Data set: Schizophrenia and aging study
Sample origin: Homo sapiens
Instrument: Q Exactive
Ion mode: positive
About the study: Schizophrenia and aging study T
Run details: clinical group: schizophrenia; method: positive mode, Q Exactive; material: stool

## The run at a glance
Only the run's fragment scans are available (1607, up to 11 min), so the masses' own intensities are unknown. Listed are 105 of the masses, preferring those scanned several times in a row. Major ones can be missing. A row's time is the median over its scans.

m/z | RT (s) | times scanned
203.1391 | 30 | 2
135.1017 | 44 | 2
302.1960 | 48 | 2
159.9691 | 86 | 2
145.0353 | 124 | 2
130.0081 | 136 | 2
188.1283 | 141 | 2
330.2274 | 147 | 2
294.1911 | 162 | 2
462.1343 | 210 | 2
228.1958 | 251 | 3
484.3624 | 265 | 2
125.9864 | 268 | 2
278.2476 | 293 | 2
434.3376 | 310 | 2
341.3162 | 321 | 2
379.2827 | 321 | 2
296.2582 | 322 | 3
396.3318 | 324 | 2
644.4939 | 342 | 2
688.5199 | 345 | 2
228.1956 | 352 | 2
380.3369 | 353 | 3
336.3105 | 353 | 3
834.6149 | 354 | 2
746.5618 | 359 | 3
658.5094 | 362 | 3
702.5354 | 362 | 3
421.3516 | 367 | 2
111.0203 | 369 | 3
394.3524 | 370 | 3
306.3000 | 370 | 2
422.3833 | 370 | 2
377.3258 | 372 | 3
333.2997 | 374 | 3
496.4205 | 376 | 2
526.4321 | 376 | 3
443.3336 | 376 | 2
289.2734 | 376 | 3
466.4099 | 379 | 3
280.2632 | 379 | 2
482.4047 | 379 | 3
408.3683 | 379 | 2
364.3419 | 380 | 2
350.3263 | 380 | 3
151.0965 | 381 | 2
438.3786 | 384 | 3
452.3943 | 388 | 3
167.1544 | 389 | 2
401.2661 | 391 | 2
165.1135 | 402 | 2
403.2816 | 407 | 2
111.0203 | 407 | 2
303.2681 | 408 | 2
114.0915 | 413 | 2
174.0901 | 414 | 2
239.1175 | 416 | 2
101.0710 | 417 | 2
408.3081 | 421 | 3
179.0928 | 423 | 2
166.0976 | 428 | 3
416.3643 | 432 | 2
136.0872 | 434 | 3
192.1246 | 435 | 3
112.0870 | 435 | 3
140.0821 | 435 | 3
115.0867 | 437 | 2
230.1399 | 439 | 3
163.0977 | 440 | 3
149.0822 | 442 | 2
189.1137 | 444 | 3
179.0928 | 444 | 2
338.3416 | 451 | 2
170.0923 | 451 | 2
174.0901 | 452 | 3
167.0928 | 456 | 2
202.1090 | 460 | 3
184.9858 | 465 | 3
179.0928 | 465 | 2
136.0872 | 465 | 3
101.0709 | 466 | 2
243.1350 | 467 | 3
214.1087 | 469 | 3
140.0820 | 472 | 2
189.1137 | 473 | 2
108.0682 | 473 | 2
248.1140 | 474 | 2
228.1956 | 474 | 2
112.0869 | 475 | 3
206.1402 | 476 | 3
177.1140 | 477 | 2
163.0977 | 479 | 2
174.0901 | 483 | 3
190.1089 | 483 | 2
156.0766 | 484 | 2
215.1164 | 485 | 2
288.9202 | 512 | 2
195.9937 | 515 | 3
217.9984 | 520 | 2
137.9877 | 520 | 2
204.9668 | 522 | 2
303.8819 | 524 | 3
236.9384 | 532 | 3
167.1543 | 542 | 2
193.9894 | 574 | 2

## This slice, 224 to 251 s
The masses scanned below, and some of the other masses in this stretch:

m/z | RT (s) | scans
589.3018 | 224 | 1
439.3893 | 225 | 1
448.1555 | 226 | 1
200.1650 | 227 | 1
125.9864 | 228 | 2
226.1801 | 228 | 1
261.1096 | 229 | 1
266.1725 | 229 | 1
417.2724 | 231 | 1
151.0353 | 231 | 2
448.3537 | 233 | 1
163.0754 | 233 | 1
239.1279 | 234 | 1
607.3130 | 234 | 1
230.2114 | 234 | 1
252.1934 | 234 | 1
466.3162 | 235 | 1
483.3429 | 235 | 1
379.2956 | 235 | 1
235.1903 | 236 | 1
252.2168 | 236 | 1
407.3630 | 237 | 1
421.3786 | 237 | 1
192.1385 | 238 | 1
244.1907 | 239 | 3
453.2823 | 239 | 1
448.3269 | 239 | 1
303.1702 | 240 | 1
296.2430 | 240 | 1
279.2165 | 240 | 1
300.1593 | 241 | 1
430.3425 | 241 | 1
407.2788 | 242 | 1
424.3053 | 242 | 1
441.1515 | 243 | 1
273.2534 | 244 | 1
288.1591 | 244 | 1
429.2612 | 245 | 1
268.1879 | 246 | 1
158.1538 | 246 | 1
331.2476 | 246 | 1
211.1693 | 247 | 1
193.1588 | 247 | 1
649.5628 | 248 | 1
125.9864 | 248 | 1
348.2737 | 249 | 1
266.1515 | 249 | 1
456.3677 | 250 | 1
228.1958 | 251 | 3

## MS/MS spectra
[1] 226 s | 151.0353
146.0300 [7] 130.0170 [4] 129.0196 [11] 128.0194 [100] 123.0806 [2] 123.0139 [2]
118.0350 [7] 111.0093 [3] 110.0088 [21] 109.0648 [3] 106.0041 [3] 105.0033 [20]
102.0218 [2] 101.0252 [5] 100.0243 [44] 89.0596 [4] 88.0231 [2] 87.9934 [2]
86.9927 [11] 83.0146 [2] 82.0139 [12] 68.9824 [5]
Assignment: Probably not a sample metabolite as such: magnesium adduct ion, MgC5H7N2O2+.

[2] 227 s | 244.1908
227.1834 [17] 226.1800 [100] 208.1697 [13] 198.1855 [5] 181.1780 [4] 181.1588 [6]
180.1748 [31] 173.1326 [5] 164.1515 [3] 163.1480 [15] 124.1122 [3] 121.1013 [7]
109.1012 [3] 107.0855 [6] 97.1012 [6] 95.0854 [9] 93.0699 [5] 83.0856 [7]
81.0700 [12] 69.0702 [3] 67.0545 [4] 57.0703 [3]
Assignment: Likely formula C13H25NO3 ([M+H]+, ion C13H26NO3+). Likely class: Fatty Acyls.
Annotated peaks:
  67.0545 C5H7+
  81.0700 C6H9+
  83.0856 C6H11+
  93.0699 C7H9+
  95.0854 C7H11+
  97.1012 C7H13+
  107.0855 C8H11+
  121.1013 C9H13+
  163.1480 C12H19+
  173.1326 C13H17+
  180.1748 C12H22N+
  181.1588 C12H21O+
  198.1855 C12H24NO+
  208.1697 C13H22NO+
  226.1800 C13H24NO2+
Ranked candidates for C13H25NO3 [M+H]+:
  13-amino-13-oxotridecanoic acid, NC(=O)CCCCCCCCCCCC(=O)O (in silico) (0.21)
  not listed (0.79)

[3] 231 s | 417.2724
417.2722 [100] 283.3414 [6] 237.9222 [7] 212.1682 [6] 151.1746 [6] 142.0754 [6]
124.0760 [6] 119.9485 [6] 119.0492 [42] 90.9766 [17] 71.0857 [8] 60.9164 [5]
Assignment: Ion formula C22H38N2NaO4+; adduct and structure open. This ion alone may not settle the call.
Annotated peaks:
  71.0857 C5H11+
  119.0492 C8H7O+
  124.0760 C7H10NO+
  417.2722 C22H38N2NaO4+ (precursor)

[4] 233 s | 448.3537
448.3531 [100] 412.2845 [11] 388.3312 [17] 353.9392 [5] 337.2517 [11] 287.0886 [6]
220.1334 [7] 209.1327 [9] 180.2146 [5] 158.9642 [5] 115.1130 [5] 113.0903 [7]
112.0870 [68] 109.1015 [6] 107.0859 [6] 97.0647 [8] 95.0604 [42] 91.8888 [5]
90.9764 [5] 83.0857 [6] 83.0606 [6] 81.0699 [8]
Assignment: Tentative composition C26H46N3O3+.
Annotated peaks:
  81.0699 C6H9+
  83.0606 C4H7N2+
  83.0857 C6H11+
  95.0604 C5H7N2+
  107.0859 C8H11+
  109.1015 C8H13+
  112.0870 C5H10N3+
  209.1327 C16H17+
  220.1334 C13H18NO2+
  337.2517 C24H33O+
  388.3312 C24H42N3O+
  448.3531 C26H46N3O3+ (precursor)

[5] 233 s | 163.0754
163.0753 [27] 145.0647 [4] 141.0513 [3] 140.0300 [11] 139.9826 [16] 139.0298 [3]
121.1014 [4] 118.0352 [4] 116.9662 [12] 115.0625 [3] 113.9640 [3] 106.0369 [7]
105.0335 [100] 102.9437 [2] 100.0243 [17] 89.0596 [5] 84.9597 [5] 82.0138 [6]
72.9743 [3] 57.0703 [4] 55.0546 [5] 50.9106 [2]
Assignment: Ion formula C10H11O2+; adduct and structure open. May be an in-source fragment.
Annotated peaks:
  55.0546 C4H7+
  105.0335 C7H5O+
  163.0753 C10H11O2+ (precursor)

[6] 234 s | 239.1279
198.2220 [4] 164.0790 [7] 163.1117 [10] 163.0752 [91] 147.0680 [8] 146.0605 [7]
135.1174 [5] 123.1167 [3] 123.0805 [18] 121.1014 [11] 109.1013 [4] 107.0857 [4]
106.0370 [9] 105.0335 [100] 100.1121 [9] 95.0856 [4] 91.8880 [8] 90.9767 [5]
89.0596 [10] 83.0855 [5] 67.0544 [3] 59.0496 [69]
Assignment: Likely formula C13H18O4 ([M+H]+, ion C13H19O4+).
Annotated peaks:
  59.0496 C3H7O+
  83.0855 C6H11+
  89.0596 C4H9O2+
  95.0856 C7H11+
  105.0335 C7H5O+
  121.1014 C9H13+
  123.0805 C8H11O+
  135.1174 C10H15+
  163.0752 C10H11O2+
  163.1117 C11H15O+
Ranked candidates for C13H18O4 [M+H]+:
  2-[2-(2-methoxyethoxy)ethoxy]-1-phenylethanone, COCCOCCOCC(=O)c1ccccc1 (0.14)
  1-(2-hydroxypropoxy)propan-2-yl benzoate, CC(O)COCC(C)OC(=O)c1ccccc1 (0.09)
  not listed (0.77)

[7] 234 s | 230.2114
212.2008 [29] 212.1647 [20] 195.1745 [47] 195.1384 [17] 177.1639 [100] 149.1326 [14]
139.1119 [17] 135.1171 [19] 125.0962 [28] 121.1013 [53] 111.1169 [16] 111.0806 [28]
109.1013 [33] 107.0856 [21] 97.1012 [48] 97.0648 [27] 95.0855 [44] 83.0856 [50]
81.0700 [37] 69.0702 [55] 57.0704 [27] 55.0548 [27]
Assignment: Ion formula C13H28NO2+; adduct and structure open. Likely class: Fatty Acyls.
Annotated peaks:
  55.0548 C4H7+
  57.0704 C4H9+
  69.0702 C5H9+
  81.0700 C6H9+
  83.0856 C6H11+
  95.0855 C7H11+
  97.0648 C6H9O+
  97.1012 C7H13+
  107.0856 C8H11+
  109.1013 C8H13+
  111.0806 C7H11O+
  111.1169 C8H15+
  121.1013 C9H13+
  125.0962 C8H13O+
  135.1171 C10H15+
  149.1326 C11H17+
  177.1639 C13H21+
  195.1745 C13H23O+
  212.2008 C13H26NO+

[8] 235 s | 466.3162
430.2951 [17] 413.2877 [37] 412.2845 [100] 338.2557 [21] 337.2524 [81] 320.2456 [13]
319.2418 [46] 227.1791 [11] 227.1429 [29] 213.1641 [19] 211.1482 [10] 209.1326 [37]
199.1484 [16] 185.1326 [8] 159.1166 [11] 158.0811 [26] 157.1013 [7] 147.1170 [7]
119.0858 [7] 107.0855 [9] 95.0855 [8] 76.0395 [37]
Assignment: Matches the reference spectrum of glycocholic acid. Formula C26H43NO6, ion [M+H]+, structure CC(CCC(=O)NCC(=O)O)C1CCC2C3C(O)CC4CC(O)CCC4(C)C3CC(O)C12C. Regioisomers cannot be ruled out by MS2. Belongs to Steroids and steroid derivatives.
Annotated peaks:
  76.0395 C2H6NO2+
  95.0855 C7H11+
  107.0855 C8H11+
  119.0858 C9H11+
  147.1170 C11H15+
  157.1013 C12H13+
  158.0811 C7H12NO3+ from *C(C)CCC(=O)NCC(=O)O
  159.1166 C12H15+
  185.1326 C14H17+
  199.1484 C15H19+
  209.1326 C16H17+
  211.1482 C16H19+
  213.1641 C16H21+
  227.1429 C16H19O+
  227.1791 C17H23+
  319.2418 C24H31+
  337.2524 C24H33O+
  412.2845 C26H38NO3+
  430.2951 C26H40NO4+

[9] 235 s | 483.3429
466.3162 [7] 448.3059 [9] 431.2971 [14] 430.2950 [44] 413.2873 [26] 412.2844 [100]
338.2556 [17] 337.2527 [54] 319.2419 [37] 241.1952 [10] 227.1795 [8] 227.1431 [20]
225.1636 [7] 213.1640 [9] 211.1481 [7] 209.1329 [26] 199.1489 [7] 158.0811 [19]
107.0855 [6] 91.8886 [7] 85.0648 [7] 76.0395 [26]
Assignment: Comes out with scan 8, and the two masses fit one molecule, C26H43NO6, as [M+H]+ there and [M+NH4]+ here. Formula C26H43NO6, ion [M+NH4]+. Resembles glycocholic acid (CC(CCC(=O)NCC(=O)O)C1CCC2C3C(O)CC4CC(O)CCC4(C)C3CC(O)C12C) but not peak for peak; possibly an isomer. (Lipids and lipid-like molecules / Steroids and steroid derivatives).
Annotated peaks:
  76.0395 C2H6NO2+
  85.0648 C5H9O+
  107.0855 C8H11+
  158.0811 C7H12NO3+
  199.1489 C15H19+
  209.1329 C16H17+
  211.1481 C16H19+
  213.1640 C16H21+
  225.1636 C17H21+
  227.1431 C16H19O+
  227.1795 C17H23+
  241.1952 C18H25+
  319.2419 C24H31+
  337.2527 C24H33O+
  412.2844 C26H38NO3+
  430.2950 C26H40NO4+

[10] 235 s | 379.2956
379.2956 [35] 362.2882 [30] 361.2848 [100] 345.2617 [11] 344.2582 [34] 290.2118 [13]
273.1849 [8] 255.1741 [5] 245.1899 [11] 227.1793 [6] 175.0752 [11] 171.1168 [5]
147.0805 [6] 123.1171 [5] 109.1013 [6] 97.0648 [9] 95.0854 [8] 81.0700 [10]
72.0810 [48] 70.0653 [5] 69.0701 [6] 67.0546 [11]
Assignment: Likely formula C22H38N2O3 ([M+H]+, ion C22H39N2O3+).
Annotated peaks:
  67.0546 C5H7+
  69.0701 C5H9+
  70.0653 C4H8N+
  72.0810 C4H10N+
  81.0700 C6H9+
  95.0854 C7H11+
  97.0648 C6H9O+
  109.1013 C8H13+
  123.1171 C9H15+
  147.0805 C10H11O+
  171.1168 C13H15+
  175.0752 C11H11O2+
  245.1899 C17H25O+
  290.2118 C18H28NO2+
  344.2582 C22H34NO2+
  361.2848 C22H37N2O2+
  379.2956 C22H39N2O3+ (precursor)

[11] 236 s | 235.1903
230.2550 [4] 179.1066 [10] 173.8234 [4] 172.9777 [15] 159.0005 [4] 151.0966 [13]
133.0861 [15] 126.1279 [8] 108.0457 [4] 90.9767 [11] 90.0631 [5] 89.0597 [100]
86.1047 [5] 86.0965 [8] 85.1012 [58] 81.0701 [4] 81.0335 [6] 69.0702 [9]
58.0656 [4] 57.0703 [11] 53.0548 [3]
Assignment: Likely formula C12H26O4 ([M+H]+, ion C12H27O4+). Likely class: Organooxygen compounds.
Annotated peaks:
  57.0703 C4H9+
  69.0702 C5H9+
  81.0335 C5H5O+
  81.0701 C6H9+
  85.1012 C6H13+
  89.0597 C4H9O2+
  133.0861 C6H13O3+
  151.0966 C6H15O4+
Ranked candidates for C12H26O4 [M+H]+:
  2-[2-(2-hexoxyethoxy)ethoxy]ethanol, CCCCCCOCCOCCOCCO (0.24)
  2-[2-[2-(4-methylpentoxy)ethoxy]ethoxy]ethanol, CC(C)CCCOCCOCCOCCO (0.05)
  CCC(C)CCOCCOCCOCCO (in silico) (0.04)
  not listed (0.67)

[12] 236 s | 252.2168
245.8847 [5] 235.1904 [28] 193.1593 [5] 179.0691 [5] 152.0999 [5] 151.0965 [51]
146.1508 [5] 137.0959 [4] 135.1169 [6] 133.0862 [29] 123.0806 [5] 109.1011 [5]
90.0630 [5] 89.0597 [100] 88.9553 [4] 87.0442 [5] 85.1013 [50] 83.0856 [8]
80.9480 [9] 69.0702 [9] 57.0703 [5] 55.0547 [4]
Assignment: Elutes with scan 11, and together they fit one molecule, C12H26O4, as [M+H]+ there and [M+NH4]+ here. That would make the ion C12H30NO4+.
Annotated peaks:
  55.0547 C4H7+
  57.0703 C4H9+
  69.0702 C5H9+
  83.0856 C6H11+
  85.1013 C6H13+
  87.0442 C4H7O2+
  89.0597 C4H9O2+
  109.1011 C8H13+
  123.0806 C8H11O+
  133.0862 C6H13O3+
  135.1169 C10H15+
  137.0959 C9H13O+
  151.0965 C6H15O4+
  235.1904 C12H27O4+

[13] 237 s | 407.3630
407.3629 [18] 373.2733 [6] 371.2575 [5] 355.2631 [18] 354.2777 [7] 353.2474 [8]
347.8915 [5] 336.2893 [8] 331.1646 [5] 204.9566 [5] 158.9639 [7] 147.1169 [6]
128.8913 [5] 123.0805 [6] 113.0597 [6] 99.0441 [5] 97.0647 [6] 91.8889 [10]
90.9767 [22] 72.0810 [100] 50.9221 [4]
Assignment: Tentative composition C25H47N2O2+.
Annotated peaks:
  72.0810 C4H10N+
  97.0647 C6H9O+
  99.0441 C5H7O2+
  113.0597 C6H9O2+
  123.0805 C8H11O+
  147.1169 C11H15+
  336.2893 C21H38NO2+
  407.3629 C25H47N2O2+ (precursor)

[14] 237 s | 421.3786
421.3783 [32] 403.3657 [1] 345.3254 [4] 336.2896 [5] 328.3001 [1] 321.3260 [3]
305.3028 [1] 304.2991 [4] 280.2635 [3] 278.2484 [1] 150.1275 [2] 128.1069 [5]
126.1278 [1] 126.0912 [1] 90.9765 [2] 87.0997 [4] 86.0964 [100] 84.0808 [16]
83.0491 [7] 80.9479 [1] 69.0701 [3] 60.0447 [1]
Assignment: Tentative composition C26H49N2O2+.
Annotated peaks:
  83.0491 C5H7O+
  84.0808 C5H10N+
  86.0964 C5H12N+
  128.1069 C7H14NO+
  336.2896 C21H38NO2+
  345.3254 C23H41N2+
  421.3783 C26H49N2O2+ (precursor)

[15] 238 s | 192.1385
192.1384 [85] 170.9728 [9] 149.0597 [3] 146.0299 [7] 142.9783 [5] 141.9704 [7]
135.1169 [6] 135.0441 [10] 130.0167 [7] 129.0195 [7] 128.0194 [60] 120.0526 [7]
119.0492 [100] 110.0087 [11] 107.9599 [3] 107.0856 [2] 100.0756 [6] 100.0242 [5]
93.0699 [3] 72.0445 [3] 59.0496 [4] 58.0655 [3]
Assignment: Ion formula C12H18NO+; adduct and structure open. Likely class: Benzene and substituted derivatives.
Annotated peaks:
  100.0756 C5H10NO+
  119.0492 C8H7O+
  135.1169 C10H15+
  192.1384 C12H18NO+ (precursor)

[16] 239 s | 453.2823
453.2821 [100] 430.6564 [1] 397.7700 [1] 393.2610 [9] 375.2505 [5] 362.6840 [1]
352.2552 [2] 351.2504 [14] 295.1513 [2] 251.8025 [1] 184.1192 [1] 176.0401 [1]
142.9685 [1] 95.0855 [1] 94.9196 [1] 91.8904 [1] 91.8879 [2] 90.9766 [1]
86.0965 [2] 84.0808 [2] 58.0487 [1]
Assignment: Neutral losses: C2H4O2 to 393.2610. By mass alone: 95.0855 C7H11+, 86.0965 C5H12N+, 84.0808 C5H10N+.

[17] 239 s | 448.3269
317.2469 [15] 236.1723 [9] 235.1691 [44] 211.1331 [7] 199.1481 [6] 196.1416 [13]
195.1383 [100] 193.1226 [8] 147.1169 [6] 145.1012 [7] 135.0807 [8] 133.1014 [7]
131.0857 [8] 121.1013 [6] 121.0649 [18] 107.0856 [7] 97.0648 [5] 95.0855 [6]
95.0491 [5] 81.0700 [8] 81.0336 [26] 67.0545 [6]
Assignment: Tentative composition C23H46NO7+. This ion alone may not settle the call.
Annotated peaks:
  67.0545 C5H7+
  81.0336 C5H5O+
  81.0700 C6H9+
  95.0491 C6H7O+
  95.0855 C7H11+
  97.0648 C6H9O+
  107.0856 C8H11+
  121.0649 C8H9O+
  121.1013 C9H13+
  131.0857 C10H11+
  133.1014 C10H13+
  135.0807 C9H11O+
  145.1012 C11H13+
  147.1169 C11H15+
  193.1226 C12H17O2+
  195.1383 C12H19O2+
  199.1481 C15H19+
  211.1331 C12H19O3+
  235.1691 C15H23O2+
  317.2469 C21H33O2+

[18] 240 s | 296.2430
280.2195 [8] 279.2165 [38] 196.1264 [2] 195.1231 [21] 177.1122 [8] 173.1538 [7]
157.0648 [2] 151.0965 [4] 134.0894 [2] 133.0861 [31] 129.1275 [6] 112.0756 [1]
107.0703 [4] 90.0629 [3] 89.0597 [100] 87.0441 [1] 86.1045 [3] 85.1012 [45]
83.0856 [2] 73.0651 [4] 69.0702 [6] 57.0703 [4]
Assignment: Likely formula C14H30O5 ([M+NH4]+, ion C14H34NO5+). Likely class: Organooxygen compounds.
Annotated peaks:
  69.0702 C5H9+
  73.0651 C4H9O+
  85.1012 C6H13+
  89.0597 C4H9O2+
  129.1275 C8H17O+
  133.0861 C6H13O3+
  195.1231 C8H19O5+
  279.2165 C14H31O5+
Ranked candidates for C14H30O5 [M+NH4]+:
  2-[2-[2-[2-(4-methylpentoxy)ethoxy]ethoxy]ethoxy]ethanol, CC(C)CCCOCCOCCOCCOCCO (0.12)
  2-[2-[2-[2-(3-methylpentoxy)ethoxy]ethoxy]ethoxy]ethanol, CCC(C)CCOCCOCCOCCOCCO (0.05)
  2-[2-[2-(2-hexoxyethoxy)ethoxy]ethoxy]ethanol, CCCCCCOCCOCCOCCOCCO (in silico) (0.04)
  not listed (0.79)

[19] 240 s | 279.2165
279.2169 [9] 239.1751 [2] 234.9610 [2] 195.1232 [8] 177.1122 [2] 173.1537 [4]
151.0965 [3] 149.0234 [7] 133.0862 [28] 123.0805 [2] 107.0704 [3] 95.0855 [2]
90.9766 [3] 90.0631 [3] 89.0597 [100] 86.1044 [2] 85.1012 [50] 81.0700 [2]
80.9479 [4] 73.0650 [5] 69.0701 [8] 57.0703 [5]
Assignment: Comes out with scan 18, and together they fit one molecule, C14H30O5, as [M+NH4]+ there and [M+H]+ here. That would make the ion C14H31O5+.
Annotated peaks:
  57.0703 C4H9+
  73.0650 C4H9O+
  85.1012 C6H13+
  89.0597 C4H9O2+
  107.0704 C4H11O3+
  133.0862 C6H13O3+
  151.0965 C6H15O4+
  173.1537 C10H21O2+
  177.1122 C8H17O4+
  195.1232 C8H19O5+
  279.2169 C14H31O5+ (precursor)

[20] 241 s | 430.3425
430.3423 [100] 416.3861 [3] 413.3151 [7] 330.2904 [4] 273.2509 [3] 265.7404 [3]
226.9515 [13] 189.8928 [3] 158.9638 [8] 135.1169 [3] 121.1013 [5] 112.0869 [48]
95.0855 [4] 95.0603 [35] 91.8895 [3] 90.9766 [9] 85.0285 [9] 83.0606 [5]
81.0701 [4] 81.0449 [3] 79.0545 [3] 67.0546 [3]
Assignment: Ion formula C26H44N3O2+; adduct and structure open.
Annotated peaks:
  67.0546 C5H7+
  79.0545 C6H7+
  81.0449 C4H5N2+
  81.0701 C6H9+
  83.0606 C4H7N2+
  85.0285 C4H5O2+
  95.0603 C5H7N2+
  95.0855 C7H11+
  112.0869 C5H10N3+
  121.1013 C9H13+
  135.1169 C10H15+
  330.2904 C21H36N3+
  413.3151 C26H41N2O2+
  430.3423 C26H44N3O2+ (precursor)

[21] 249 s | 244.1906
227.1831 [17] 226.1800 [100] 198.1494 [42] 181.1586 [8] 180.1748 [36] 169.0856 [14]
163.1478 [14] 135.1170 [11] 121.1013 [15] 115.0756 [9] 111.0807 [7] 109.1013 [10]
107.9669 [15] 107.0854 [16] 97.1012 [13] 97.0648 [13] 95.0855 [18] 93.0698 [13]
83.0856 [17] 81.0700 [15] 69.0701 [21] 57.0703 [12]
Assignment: Likely formula C13H25NO3 ([M+H]+, ion C13H26NO3+). Likely class: Fatty Acyls.
Annotated peaks:
  57.0703 C4H9+
  69.0701 C5H9+
  81.0700 C6H9+
  83.0856 C6H11+
  93.0698 C7H9+
  95.0855 C7H11+
  97.0648 C6H9O+
  97.1012 C7H13+
  107.0854 C8H11+
  109.1013 C8H13+
  111.0807 C7H11O+
  115.0756 C6H11O2+
  121.1013 C9H13+
  135.1170 C10H15+
  163.1478 C12H19+
  180.1748 C12H22N+
  181.1586 C12H21O+
  198.1494 C11H20NO2+
  226.1800 C13H24NO2+
Ranked candidates for C13H25NO3 [M+H]+:
  13-amino-13-oxotridecanoic acid, NC(=O)CCCCCCCCCCCC(=O)O (in silico) (0.21)
  not listed (0.79)

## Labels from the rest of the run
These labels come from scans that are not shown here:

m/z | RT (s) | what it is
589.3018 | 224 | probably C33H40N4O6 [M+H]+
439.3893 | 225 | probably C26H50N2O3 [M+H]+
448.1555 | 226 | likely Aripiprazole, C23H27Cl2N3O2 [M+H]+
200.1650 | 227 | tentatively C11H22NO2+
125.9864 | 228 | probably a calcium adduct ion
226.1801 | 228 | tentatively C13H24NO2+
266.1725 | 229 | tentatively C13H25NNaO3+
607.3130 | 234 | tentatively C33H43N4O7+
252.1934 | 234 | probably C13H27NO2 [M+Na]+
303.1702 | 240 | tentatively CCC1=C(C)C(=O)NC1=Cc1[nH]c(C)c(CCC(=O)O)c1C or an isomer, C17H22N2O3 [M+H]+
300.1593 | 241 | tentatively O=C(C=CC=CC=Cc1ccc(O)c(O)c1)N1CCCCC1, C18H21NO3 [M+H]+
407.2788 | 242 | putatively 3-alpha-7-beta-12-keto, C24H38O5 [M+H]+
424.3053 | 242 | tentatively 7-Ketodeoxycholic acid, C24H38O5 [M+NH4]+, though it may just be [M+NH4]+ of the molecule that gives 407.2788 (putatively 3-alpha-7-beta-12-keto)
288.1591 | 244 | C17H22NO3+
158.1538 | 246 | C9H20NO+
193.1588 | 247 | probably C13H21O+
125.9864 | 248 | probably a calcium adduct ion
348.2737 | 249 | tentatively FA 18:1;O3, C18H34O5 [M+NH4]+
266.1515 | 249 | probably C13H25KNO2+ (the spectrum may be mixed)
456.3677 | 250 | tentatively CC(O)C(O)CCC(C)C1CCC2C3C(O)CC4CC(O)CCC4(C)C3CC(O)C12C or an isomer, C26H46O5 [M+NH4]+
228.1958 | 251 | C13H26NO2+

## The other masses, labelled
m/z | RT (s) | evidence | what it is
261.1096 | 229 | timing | probably [M+Na]+ of the molecule that gives 239.1279 (C13H18O4)
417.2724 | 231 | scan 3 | probably C22H38N2NaO4+
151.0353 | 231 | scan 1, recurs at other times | probably a magnesium adduct ion (perhaps background, or a peak's tail)
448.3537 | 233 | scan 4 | tentatively C26H46N3O3+
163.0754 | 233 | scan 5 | C10H11O2+
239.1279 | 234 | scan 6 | probably C13H18O4 [M+H]+
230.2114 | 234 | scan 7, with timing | probably [M+H]+ of the molecule that gives 252.1934 (C13H27NO2)
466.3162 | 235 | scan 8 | putatively glycocholic acid, C26H43NO6 [M+H]+
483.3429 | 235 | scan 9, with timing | probably [M+NH4]+ of the molecule that gives 466.3162 (putatively glycocholic acid)
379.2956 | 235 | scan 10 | probably C22H38N2O3 [M+H]+
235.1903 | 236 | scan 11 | probably C12H26O4 [M+H]+
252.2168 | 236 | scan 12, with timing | probably [M+NH4]+ of the molecule that gives 235.1903 (C12H26O4)
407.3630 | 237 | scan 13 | tentatively C25H47N2O2+
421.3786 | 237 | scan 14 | tentatively C26H49N2O2+
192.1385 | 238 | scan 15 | C12H18NO+
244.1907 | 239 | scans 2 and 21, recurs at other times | probably C13H25NO3 [M+H]+ (perhaps background, or a peak's tail)
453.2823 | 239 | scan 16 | unknown
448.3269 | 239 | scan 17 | tentatively C23H46NO7+
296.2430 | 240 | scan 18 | probably C14H30O5 [M+NH4]+
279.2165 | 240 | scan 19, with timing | probably [M+H]+ of the molecule that gives 296.2430 (C14H30O5)
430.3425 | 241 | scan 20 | C26H44N3O2+
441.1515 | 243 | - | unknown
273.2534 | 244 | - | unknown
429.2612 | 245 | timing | probably [M+Na]+ of the molecule that gives 407.2788 (putatively 3-alpha-7-beta-12-keto)
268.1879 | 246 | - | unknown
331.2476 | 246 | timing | probably [M+H]+ of the molecule that gives 348.2737 (tentatively FA 18:1;O3)
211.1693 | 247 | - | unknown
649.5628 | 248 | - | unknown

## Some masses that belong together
- At 234 s, 2 masses probably come from one molecule, C13H18O4: 239.1279 [M+H]+ and 261.1096 [M+Na]+.
- At 234 s, 2 masses probably come from one molecule, C13H27NO2: 252.1934 [M+Na]+ and 230.2114 [M+H]+.
- At 235 s, 2 masses probably come from one molecule, putatively glycocholic acid (C26H43NO6): 466.3162 [M+H]+ and 483.3429 [M+NH4]+.
- At 236 s, 2 masses probably come from one molecule, C12H26O4: 235.1903 [M+H]+ and 252.2168 [M+NH4]+.
- At 240 s, 2 masses probably come from one molecule, C14H30O5: 296.2430 [M+NH4]+ and 279.2165 [M+H]+.
- At 242 s, 2 masses probably come from one molecule, putatively 3-alpha-7-beta-12-keto (C24H38O5): 407.2788 [M+H]+ and 429.2612 [M+Na]+.
- At 249 s, 2 masses probably come from one molecule, tentatively FA 18:1;O3 (C18H34O5): 348.2737 [M+NH4]+ and 331.2476 [M+H]+.